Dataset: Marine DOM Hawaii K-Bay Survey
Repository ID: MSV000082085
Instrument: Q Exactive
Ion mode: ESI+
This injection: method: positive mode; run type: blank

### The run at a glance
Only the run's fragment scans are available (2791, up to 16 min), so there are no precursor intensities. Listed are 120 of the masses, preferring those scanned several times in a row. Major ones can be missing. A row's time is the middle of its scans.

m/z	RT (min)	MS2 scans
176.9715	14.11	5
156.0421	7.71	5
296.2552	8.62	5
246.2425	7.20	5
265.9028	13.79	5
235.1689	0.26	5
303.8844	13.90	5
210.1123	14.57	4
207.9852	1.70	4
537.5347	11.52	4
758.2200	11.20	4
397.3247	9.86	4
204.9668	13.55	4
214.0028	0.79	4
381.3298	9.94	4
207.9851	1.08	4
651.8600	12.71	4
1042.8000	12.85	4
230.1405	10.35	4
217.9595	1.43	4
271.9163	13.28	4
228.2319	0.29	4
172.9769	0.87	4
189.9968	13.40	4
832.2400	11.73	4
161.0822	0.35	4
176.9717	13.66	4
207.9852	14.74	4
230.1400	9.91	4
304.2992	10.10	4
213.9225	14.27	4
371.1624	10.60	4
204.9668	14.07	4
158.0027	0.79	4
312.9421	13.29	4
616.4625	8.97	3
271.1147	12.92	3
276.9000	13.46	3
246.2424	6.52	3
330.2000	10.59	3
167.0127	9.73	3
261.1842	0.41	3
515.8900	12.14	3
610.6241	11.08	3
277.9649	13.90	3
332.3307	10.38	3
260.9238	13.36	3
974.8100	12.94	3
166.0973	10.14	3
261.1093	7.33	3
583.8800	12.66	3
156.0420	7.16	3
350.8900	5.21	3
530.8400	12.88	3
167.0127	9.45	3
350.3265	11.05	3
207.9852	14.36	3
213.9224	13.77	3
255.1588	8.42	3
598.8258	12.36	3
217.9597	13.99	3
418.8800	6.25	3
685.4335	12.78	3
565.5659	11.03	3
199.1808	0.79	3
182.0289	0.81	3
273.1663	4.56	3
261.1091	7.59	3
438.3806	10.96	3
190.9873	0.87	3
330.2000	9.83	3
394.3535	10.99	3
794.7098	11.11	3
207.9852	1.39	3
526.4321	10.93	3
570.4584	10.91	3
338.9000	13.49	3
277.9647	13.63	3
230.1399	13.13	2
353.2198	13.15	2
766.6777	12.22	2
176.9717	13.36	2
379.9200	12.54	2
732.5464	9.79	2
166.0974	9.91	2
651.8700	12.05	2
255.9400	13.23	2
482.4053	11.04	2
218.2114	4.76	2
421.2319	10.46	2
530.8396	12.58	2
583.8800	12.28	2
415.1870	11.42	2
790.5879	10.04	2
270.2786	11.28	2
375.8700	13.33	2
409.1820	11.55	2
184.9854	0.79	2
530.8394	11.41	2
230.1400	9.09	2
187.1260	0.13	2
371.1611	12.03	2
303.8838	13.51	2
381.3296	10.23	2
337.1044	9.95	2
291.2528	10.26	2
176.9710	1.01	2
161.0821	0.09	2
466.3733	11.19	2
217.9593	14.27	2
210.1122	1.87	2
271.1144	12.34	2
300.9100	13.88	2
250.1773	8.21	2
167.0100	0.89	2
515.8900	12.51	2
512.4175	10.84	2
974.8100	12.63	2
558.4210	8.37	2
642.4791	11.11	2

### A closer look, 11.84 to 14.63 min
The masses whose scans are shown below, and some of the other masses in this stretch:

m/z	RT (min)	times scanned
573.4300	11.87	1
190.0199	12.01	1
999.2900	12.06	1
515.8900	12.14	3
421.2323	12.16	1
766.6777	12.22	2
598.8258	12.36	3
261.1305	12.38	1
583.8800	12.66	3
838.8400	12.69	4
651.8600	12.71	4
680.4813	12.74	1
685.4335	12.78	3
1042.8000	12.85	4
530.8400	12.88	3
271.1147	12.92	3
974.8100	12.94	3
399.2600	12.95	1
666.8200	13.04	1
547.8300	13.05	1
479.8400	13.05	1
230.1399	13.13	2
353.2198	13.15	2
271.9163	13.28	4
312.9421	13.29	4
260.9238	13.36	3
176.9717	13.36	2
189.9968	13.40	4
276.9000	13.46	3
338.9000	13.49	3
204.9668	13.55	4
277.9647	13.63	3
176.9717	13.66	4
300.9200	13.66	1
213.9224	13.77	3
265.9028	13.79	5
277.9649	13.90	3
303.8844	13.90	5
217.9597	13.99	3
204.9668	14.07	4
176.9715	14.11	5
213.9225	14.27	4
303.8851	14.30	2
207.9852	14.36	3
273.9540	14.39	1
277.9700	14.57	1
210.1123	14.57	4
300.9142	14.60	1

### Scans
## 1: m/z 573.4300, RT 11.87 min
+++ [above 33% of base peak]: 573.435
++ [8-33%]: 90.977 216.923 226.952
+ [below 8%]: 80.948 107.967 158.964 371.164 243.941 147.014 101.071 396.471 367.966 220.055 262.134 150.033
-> Ion formula probably C30H62NaO8+. This ion alone may not settle the call.

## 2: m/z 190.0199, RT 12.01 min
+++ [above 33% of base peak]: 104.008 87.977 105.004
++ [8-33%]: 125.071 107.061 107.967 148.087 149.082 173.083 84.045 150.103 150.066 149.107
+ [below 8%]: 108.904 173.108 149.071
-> Unassigned.

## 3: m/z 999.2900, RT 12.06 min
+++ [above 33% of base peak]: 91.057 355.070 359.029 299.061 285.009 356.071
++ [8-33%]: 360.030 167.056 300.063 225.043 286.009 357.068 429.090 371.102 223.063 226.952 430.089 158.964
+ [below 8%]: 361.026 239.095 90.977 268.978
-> Reads as siloxane background ion. (p = 0.95)

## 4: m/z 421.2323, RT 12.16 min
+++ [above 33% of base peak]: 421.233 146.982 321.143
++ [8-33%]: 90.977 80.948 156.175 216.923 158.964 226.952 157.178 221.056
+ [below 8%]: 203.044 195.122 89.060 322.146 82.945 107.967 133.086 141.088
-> [M+Na]+ of C18H39O7P; best candidate, uncertain: Tri(butoxyethyl)phosphate, CCCCOCCOP(=O)(OCCOCCCC)OCCOCCCC.

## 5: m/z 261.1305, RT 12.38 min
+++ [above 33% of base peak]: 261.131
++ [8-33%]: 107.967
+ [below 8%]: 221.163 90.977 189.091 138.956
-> Candidate ion formulas, none certain: C16H21OS+, score 0.16.

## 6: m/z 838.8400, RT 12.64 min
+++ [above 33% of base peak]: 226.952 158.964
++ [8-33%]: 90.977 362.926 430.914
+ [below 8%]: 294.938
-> Reads as salt cluster ion. This scan alone may not settle the call. (p = 0.84)

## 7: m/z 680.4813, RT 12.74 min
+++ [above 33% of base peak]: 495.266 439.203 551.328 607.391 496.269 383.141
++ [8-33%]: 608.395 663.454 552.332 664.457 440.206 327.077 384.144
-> Likely Tris(2,4-di-tert-butylphenyl)phosphate, CC(C)(C)c1ccc(OP(=O)(Oc2ccc(C(C)(C)C)cc2C(C)(C)C)Oc2ccc(C(C)(C)C)cc2C(C)(C)C)c(C(C)(C)C)c1 (C42H63O4P, [M+NH4]+). (p = 0.86). Class: Organic phosphoric acids and derivatives.
Assigned peaks: 327.077 C18H16O4P+; 383.141 C22H24O4P+; 439.203 C26H32O4P+; 495.266 C30H40O4P+; 551.328 C34H48O4P+; 607.391 C38H56O4P+; 663.454 C42H64O4P+
Possible structures for C42H63O4P [M+NH4]+ (probability): Tris(2,4-di-tert-butylphenyl)phosphate, CC(C)(C)c1ccc(OP(=O)(Oc2ccc(C(C)(C)C)cc2C(C)(C)C)Oc2ccc(C(C)(C)C)cc2C(C)(C)C)c(C(C)(C)C)c1 0.86; other 0.14

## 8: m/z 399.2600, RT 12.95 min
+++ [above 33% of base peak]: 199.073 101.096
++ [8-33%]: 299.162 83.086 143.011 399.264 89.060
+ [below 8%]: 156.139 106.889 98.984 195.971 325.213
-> Ion formula probably C19H35N4O5+. This spectrum alone may not be enough to confirm it. (p = 0.54).
Assigned peaks: 83.086 C6H11+; 101.096 C6H13O+; 156.139 C9H18NO+; 199.073 C11H9N3O+•; 299.162 C14H23N2O5+; 325.213 C17H29N2O4+; 399.264 C19H35N4O5+ (precursor)

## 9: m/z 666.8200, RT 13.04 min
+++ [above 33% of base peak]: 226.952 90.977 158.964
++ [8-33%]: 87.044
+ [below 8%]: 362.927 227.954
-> Reads as inorganic or metal-containing ion. (p = 0.80)

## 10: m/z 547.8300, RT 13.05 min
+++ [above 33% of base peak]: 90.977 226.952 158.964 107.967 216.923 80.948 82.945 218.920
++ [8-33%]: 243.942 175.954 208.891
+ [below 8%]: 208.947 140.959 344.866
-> Reads as inorganic or metal-containing ion. (p = 0.80)

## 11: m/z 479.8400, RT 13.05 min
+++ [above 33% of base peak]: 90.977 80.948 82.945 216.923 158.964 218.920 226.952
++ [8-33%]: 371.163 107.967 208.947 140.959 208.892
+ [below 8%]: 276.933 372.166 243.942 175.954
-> Reads as inorganic or metal-containing ion. (p = 0.80)

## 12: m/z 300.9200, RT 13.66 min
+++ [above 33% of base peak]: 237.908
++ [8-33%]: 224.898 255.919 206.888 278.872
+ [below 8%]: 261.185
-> Reads as inorganic or metal-containing ion. (p = 0.80)

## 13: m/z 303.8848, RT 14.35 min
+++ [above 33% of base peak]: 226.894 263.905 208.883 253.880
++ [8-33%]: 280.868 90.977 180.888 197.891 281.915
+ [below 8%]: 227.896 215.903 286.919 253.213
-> Reads as inorganic or metal-containing ion. (p = 0.80)

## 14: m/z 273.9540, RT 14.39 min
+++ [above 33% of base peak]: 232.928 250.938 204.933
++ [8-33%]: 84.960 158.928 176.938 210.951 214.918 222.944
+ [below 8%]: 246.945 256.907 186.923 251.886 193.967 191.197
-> Reads as inorganic or metal-containing ion. (p = 0.80)

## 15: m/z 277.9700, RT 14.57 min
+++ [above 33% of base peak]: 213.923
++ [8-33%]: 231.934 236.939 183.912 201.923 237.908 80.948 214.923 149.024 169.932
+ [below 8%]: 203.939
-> Reads as inorganic or metal-containing ion. (p = 0.80)

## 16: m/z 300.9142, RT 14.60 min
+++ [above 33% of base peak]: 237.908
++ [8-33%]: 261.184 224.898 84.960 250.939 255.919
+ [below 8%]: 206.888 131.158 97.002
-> Reads as inorganic or metal-containing ion. (p = 0.80)

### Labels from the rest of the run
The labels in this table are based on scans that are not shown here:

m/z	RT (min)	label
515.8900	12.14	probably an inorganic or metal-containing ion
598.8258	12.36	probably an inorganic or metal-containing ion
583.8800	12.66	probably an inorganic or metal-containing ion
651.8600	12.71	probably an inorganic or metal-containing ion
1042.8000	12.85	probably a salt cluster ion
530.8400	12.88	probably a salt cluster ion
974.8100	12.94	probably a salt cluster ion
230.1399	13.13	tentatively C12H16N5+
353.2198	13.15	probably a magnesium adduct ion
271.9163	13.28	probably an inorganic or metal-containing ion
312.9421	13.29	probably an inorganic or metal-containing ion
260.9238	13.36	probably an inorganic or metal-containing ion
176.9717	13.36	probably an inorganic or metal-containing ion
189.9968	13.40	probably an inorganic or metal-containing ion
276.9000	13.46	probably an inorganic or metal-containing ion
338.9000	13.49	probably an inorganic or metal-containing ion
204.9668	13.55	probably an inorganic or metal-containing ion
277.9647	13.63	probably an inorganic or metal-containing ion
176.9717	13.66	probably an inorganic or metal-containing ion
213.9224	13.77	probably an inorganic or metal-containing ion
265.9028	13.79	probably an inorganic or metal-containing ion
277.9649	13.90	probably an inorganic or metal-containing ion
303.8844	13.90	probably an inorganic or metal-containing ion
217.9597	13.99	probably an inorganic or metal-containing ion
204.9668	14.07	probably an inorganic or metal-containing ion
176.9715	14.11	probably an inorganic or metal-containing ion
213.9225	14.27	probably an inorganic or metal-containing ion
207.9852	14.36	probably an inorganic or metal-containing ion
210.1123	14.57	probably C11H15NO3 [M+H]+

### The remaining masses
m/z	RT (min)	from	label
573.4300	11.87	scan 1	tentatively C30H62NaO8+
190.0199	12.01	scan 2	not assigned
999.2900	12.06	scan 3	probably a siloxane background ion
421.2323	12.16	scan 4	tentatively Tri(butoxyethyl)phosphate, C18H39O7P [M+Na]+, usually a lab contaminant
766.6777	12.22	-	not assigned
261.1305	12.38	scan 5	not assigned
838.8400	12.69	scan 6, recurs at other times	probably a salt cluster ion (perhaps background, or a peak's tail)
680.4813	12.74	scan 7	likely Tris(2,4-di-tert-butylphenyl)phosphate, C42H63O4P [M+NH4]+, usually a lab contaminant
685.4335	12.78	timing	probably [M+Na]+ of the molecule that gives 680.4813 (likely Tris(2,4-di-tert-butylphenyl)phosphate), usually a lab contaminant
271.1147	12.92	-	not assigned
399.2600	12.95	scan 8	tentatively C19H35N4O5+
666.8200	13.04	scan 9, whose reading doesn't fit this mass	not assigned
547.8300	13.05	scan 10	probably an inorganic or metal-containing ion
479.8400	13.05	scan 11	probably an inorganic or metal-containing ion
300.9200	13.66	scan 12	probably an inorganic or metal-containing ion
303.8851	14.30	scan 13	probably an inorganic or metal-containing ion
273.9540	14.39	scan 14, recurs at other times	probably an inorganic or metal-containing ion (perhaps background, or a peak's tail)
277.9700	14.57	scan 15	probably an inorganic or metal-containing ion
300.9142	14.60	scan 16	probably an inorganic or metal-containing ion

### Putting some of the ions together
- At 12.74 min, 2 masses probably come from one molecule, likely Tris(2,4-di-tert-butylphenyl)phosphate (C42H63O4P), usually a lab contaminant: 680.4813 [M+NH4]+ and 685.4335 [M+Na]+.